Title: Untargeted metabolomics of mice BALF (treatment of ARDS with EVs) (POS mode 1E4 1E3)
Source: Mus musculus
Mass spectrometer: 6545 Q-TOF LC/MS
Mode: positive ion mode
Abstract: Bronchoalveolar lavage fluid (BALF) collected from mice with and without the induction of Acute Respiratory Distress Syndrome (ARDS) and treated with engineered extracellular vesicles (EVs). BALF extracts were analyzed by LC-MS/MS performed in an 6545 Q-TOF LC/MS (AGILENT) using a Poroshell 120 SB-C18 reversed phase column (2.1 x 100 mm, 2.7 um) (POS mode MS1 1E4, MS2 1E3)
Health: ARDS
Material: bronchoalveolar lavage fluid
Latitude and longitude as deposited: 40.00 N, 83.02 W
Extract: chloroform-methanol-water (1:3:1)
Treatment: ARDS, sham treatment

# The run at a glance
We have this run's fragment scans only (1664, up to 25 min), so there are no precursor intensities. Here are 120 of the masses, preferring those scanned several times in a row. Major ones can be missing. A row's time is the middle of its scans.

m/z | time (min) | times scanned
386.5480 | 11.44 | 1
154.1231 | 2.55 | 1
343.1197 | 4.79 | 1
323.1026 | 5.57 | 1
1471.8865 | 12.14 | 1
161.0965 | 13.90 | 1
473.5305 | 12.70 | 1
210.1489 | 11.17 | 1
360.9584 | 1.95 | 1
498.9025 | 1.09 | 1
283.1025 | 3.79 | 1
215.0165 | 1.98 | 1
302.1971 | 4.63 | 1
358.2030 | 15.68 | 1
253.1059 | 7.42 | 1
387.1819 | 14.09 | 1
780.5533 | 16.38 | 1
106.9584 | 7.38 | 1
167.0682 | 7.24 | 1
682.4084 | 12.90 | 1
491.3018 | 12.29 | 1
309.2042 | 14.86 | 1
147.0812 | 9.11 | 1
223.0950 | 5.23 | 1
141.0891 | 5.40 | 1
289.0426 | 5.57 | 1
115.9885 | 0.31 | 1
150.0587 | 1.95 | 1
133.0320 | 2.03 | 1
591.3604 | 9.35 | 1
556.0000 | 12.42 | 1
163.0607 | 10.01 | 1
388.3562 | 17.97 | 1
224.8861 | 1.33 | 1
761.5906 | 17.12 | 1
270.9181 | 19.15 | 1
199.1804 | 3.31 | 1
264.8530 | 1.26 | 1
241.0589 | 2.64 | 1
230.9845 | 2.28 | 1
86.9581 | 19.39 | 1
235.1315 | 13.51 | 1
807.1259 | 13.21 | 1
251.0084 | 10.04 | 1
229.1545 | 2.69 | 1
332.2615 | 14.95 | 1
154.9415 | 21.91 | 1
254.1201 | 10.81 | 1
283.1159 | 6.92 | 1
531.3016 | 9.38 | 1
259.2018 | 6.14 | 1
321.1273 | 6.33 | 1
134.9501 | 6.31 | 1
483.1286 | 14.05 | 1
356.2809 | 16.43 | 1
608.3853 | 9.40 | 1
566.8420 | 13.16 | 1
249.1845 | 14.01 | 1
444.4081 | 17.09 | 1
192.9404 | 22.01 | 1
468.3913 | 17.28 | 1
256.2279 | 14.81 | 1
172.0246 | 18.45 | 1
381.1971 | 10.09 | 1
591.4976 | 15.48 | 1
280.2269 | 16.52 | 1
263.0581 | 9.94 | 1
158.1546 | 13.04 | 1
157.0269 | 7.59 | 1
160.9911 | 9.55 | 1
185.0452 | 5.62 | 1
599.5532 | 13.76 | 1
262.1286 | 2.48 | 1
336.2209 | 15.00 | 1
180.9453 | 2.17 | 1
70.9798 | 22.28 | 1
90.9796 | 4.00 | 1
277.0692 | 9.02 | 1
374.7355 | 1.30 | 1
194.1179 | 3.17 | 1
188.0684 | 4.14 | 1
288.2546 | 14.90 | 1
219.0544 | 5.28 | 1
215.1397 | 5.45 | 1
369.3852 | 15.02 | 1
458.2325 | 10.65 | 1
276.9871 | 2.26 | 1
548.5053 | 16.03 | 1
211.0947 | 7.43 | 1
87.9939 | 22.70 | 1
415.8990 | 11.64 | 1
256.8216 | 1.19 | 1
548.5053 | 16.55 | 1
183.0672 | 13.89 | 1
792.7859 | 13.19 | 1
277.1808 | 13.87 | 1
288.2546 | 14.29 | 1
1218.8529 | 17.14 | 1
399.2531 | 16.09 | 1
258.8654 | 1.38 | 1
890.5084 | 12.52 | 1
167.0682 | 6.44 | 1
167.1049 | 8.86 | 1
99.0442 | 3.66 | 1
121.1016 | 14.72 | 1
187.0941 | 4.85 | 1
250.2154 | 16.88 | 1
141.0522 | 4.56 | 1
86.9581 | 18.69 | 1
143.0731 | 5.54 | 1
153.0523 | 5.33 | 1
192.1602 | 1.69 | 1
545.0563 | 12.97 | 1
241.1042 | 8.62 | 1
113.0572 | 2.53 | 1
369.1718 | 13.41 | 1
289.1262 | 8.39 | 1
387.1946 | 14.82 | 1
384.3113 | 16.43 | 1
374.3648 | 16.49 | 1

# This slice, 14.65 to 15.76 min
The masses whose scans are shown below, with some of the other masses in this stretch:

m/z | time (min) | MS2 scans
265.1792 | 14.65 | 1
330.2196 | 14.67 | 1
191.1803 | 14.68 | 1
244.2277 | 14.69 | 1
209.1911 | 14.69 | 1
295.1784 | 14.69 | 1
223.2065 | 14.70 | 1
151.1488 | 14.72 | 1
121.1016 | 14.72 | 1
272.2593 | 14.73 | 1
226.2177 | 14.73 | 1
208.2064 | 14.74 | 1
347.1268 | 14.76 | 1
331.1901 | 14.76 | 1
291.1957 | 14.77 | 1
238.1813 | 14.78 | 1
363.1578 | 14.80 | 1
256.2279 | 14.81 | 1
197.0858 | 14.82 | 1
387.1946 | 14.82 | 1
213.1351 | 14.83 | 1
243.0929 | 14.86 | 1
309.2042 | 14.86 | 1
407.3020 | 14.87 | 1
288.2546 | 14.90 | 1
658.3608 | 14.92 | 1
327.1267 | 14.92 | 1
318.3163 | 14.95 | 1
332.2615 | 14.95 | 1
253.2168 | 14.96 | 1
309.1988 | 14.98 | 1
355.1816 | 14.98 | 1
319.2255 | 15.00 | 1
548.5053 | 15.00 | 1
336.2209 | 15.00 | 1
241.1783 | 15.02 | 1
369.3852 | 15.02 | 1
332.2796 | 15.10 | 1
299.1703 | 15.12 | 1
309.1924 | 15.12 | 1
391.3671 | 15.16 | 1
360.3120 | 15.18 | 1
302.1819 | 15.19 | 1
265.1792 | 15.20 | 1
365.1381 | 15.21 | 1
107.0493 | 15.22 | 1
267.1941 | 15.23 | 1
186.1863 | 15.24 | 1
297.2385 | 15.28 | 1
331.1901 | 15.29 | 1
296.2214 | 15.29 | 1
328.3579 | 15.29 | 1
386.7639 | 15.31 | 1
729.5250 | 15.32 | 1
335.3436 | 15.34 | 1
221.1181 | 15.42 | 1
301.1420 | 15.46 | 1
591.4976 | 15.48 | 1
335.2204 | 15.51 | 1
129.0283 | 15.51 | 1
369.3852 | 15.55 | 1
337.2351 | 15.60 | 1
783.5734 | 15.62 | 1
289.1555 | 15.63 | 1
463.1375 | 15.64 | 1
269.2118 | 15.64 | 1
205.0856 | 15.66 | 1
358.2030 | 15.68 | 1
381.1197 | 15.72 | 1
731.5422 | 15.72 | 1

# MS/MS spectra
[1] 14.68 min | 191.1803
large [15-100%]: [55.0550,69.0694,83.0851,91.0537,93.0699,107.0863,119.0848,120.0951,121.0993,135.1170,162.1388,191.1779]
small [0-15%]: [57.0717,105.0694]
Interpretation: The ion is C14H23+. Estimated probability 1.00.
Peaks:
191.1779 C14H23+ (precursor)
135.1170 C10H15+
119.0848 C9H11+
107.0863 C8H11+
105.0694 C8H9+
93.0699 C7H9+
91.0537 C7H7+
83.0851 C6H11+
69.0694 C5H9+
55.0550 C4H7+

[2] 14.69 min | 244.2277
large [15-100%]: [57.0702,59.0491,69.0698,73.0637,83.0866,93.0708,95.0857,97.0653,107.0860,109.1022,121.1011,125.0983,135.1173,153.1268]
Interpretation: Ion C14H30NO2+, likely [M+NH4]+ of C14H26O2; structure open. Estimated probability 0.79.
Peaks:
121.1011 C9H13+
109.1022 C8H13+
107.0860 C8H11+
97.0653 C6H9O+
95.0857 C7H11+
93.0708 C7H9+
83.0866 C6H11+
69.0698 C5H9+
59.0491 C3H7O+
57.0702 C4H9+

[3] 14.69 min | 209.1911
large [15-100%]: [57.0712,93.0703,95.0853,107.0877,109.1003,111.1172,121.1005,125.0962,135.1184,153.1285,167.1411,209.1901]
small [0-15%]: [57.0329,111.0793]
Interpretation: Comes out with scan 2, and the two masses fit one molecule, C14H26O2, as [M+NH4]+ there and [M+H-H2O]+ here. So this ion is probably C14H25O+.
Peaks:
209.1901 C14H25O+ (precursor)
153.1285 C10H17O+
125.0962 C8H13O+
121.1005 C9H13+
111.1172 C8H15+
109.1003 C8H13+
95.0853 C7H11+
93.0703 C7H9+
57.0329 C3H5O+

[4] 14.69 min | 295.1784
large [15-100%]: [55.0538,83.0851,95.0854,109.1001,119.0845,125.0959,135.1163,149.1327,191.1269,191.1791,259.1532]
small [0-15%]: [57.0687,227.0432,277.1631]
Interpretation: Unknown.

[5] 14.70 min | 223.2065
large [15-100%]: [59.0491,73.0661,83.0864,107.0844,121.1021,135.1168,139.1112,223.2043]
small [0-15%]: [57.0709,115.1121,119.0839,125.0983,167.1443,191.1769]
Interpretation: Ion C15H27O+, likely [M+H]+ of C15H26O; structure open. Estimated probability 0.95.
Peaks:
223.2043 C15H27O+ (precursor)
167.1443 C11H19O+
139.1112 C9H15O+
135.1168 C10H15+
121.1021 C9H13+
115.1121 C7H15O+
83.0864 C6H11+
59.0491 C3H7O+
57.0709 C4H9+
Possible structures for C15H26O [M+H]+ (probability):
nerolidol, C=CC(C)(O)CCC=C(C)CCC=C(C)C (0.21)
Dihydro-beta-agarofuran, CC1CCCC2(C)CCC3CC12OC3(C)C (0.07)
5,6,9,9-tetramethyl-10-oxatricyclo[6.2.2.01,6]dodecane, CC1CCCC23CCC(CC12C)C(C)(C)O3 (0.05)
Liguloxide, CC1CCC2CC3(OC2(C)C)C(C)CCC13 (0.03)
other (0.64)

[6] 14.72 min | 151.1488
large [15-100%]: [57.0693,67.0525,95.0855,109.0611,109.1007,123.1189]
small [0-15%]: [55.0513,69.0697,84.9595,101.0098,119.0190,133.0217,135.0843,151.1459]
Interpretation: The ion is C11H19+. Estimated probability 1.00.
Peaks:
109.1007 C8H13+
95.0855 C7H11+
69.0697 C5H9+
57.0693 C4H9+

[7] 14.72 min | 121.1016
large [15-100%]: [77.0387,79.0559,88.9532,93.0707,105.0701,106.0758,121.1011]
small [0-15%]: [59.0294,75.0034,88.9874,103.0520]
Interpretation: The ion is C9H13+. Estimated probability 1.00.
Peaks:
121.1011 C9H13+ (precursor)
105.0701 C8H9+
93.0707 C7H9+
77.0387 C6H5+

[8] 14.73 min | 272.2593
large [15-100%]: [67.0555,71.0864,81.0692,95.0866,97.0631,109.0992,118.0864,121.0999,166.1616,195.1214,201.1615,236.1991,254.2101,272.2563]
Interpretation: Tentative composition C16H34NO2+. Some main peaks are unassigned, so the spectrum may be mixed.

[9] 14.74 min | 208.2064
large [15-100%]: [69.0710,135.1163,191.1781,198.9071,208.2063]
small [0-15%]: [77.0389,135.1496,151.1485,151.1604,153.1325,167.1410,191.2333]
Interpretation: The ion is C14H26N+.

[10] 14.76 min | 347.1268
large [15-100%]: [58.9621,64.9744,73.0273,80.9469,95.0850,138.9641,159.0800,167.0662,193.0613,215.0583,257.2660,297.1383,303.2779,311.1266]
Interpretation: No annotation.

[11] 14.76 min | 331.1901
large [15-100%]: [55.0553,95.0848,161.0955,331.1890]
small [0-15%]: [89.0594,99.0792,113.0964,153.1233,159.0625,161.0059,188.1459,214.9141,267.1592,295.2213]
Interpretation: Tentative composition C20H27O4+.

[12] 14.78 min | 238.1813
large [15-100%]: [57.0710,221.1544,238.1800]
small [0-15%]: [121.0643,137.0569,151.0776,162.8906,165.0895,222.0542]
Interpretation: Tentative composition C14H24NO2+. A better scan would help confirm this. Estimated probability 0.87.
Peaks:
238.1800 C14H24NO2+ (precursor)
221.1544 C14H21O2+
57.0710 C4H9+

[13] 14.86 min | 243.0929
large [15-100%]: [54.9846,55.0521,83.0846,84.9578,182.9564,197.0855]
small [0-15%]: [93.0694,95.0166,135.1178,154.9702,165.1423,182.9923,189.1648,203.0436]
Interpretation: Unknown.

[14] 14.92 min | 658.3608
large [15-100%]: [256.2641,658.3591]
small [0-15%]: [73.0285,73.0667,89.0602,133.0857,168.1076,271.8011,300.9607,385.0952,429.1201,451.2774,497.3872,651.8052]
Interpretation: No confident match or formula.

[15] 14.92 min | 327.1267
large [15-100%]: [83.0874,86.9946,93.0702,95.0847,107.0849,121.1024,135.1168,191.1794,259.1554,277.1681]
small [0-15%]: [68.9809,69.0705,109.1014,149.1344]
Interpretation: Tentative formulas, best first: C16H23O5S+ 0.16.

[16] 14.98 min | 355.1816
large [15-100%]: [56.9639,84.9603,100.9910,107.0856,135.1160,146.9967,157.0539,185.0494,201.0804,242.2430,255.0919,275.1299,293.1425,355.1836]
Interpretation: Likely calcium adduct ion: CaC17H31O5+. Estimated probability 0.50.

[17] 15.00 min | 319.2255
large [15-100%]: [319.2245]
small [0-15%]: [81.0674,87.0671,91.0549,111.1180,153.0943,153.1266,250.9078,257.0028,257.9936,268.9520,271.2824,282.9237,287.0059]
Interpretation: Unknown.

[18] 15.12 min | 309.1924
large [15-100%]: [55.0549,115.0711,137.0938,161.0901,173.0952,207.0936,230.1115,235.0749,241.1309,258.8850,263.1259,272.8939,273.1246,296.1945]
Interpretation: Neutral losses: C5H8 to 241.1309.

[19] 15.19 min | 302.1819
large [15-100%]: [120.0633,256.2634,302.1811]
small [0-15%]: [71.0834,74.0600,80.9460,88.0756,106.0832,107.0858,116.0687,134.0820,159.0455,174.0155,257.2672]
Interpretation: No confident match or formula.

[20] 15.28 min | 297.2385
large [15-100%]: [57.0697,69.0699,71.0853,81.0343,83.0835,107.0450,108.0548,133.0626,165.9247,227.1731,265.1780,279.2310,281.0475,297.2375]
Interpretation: Unknown.

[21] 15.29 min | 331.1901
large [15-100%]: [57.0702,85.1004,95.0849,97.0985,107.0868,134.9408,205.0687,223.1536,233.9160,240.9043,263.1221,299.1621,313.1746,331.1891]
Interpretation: Tentative composition C20H27O4+.

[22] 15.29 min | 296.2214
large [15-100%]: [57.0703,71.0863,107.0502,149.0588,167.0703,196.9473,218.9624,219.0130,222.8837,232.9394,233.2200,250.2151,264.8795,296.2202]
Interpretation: Tentative composition C17H30NO3+. Estimated probability 0.81.
Peaks:
296.2202 C17H30NO3+ (precursor)
250.2151 C16H28NO+
167.0703 C9H11O3+
149.0588 C9H9O2+
107.0502 C7H7O+
71.0863 C5H11+
57.0703 C4H9+

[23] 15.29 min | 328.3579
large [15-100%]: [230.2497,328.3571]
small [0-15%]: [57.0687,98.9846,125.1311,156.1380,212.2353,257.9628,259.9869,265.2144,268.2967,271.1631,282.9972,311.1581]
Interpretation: Tentative composition C21H46NO+. Estimated probability 0.83.
Peaks:
328.3571 C21H46NO+ (precursor)
230.2497 C14H32NO+

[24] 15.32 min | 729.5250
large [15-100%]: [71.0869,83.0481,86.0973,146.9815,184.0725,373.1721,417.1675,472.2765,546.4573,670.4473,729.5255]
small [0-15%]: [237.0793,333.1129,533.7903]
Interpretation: Tentative composition C38H76NNaO8P+. What was isolated is the M+1 isotope of that ion. Estimated probability 0.53.

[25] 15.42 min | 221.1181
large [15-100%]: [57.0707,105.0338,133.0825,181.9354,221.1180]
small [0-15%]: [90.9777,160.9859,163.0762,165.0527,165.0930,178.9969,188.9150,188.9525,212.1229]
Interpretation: Ion C13H17O3+, likely [M+H]+ of C13H16O3; structure open.

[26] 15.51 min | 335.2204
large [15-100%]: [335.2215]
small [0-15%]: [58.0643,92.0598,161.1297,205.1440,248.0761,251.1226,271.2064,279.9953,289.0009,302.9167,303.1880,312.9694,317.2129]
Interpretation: Tentative composition C20H31O4+. The call may need more than this one scan.

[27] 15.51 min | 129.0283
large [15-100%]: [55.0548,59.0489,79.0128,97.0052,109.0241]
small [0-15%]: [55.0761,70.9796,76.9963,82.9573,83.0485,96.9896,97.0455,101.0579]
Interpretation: No annotation.

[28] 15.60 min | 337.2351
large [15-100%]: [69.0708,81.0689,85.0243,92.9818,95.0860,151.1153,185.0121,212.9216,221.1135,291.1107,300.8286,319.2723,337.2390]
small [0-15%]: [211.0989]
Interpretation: Unassigned.

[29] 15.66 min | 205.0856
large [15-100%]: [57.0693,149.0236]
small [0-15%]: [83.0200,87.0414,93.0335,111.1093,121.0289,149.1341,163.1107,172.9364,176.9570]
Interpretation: [M+H-H2O]+ of C12H14O4, probably Monobutyl phthalate, CCCCOC(=O)c1ccccc1C(=O)O. Estimated probability 0.80. Class: Benzene and substituted derivatives.
Peaks:
149.0236 C8H5O3+
121.0289 C7H5O2+
93.0335 C6H5O+
57.0693 C4H9+
Possible structures for C12H14O4 [M+H-H2O]+ (probability):
Monobutyl phthalate, CCCCOC(=O)c1ccccc1C(=O)O (0.80)
other (0.20)

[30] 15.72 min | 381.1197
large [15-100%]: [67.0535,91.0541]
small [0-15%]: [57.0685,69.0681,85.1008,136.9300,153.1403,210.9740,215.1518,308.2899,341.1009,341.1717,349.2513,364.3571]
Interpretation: Not annotated.

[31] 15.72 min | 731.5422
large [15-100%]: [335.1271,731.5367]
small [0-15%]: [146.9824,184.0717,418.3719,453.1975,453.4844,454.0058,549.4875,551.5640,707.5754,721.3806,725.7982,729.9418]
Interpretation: Tentative composition C40H77NO8P+. What was isolated is the M+1 isotope of that ion.

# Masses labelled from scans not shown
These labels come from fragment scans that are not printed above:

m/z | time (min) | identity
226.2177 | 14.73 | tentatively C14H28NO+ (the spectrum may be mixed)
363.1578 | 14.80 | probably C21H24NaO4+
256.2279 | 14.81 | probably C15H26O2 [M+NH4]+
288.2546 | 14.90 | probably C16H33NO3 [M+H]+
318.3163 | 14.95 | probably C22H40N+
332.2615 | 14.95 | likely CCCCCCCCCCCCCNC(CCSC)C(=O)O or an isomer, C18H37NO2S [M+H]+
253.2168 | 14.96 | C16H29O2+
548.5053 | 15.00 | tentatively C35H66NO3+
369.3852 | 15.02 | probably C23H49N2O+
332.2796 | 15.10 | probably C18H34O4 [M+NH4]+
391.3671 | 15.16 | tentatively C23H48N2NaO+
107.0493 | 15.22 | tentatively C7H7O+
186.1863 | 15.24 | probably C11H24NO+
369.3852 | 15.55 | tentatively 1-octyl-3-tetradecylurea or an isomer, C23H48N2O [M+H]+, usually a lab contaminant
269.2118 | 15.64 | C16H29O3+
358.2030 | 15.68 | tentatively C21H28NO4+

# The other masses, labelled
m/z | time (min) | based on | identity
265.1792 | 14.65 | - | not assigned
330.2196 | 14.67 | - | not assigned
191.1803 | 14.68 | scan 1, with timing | probably [M+H-2H2O]+ of the molecule that gives 244.2277 (C14H26O2)
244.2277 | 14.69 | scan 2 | probably C14H26O2 [M+NH4]+
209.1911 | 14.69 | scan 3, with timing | probably [M+H-H2O]+ of the molecule that gives 244.2277 (C14H26O2)
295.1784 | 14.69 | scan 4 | not assigned
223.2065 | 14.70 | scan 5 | probably C15H26O [M+H]+
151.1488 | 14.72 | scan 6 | C11H19+
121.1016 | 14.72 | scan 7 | C9H13+
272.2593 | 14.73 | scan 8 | tentatively C16H34NO2+ (the spectrum may be mixed)
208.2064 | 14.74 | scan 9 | probably C14H26N+
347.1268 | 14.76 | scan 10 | not assigned
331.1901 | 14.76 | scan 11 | tentatively C20H27O4+
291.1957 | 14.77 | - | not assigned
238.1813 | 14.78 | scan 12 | tentatively C14H24NO2+
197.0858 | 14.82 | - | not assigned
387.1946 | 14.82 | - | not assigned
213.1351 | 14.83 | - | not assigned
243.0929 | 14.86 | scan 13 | not assigned
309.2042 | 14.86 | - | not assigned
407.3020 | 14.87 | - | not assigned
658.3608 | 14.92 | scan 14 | not assigned
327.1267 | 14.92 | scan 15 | not assigned
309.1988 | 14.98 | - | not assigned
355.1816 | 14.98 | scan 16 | probably a calcium adduct ion
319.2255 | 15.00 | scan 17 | not assigned
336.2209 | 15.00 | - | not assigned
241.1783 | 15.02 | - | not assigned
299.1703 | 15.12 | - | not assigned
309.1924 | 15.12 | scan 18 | not assigned
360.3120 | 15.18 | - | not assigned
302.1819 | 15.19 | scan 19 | not assigned
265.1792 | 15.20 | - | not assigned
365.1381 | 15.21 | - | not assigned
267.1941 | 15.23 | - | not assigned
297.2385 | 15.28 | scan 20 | not assigned
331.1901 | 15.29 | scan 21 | tentatively C20H27O4+
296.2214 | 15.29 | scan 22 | tentatively C17H30NO3+
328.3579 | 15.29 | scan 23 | tentatively C21H46NO+
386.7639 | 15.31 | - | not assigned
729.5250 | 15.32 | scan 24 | perhaps an isotope peak of C38H76NNaO8P+
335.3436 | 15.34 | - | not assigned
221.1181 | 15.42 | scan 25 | probably C13H16O3 [M+H]+
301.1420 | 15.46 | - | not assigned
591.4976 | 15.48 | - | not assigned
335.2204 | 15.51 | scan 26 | tentatively C20H31O4+
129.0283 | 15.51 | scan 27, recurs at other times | not assigned (perhaps background, or a peak's tail)
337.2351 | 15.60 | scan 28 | not assigned
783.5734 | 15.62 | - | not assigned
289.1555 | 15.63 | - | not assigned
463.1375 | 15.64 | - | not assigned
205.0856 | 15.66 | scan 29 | likely Monobutyl phthalate, C12H14O4 [M+H-H2O]+, usually a lab contaminant
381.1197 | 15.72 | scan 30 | not assigned
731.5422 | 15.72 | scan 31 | perhaps an isotope peak of C40H77NO8P+

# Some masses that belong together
- At 14.69 min, 3 masses probably come from one molecule, C14H26O2: 244.2277 [M+NH4]+, 209.1911 [M+H-H2O]+ and 191.1803 [M+H-2H2O]+.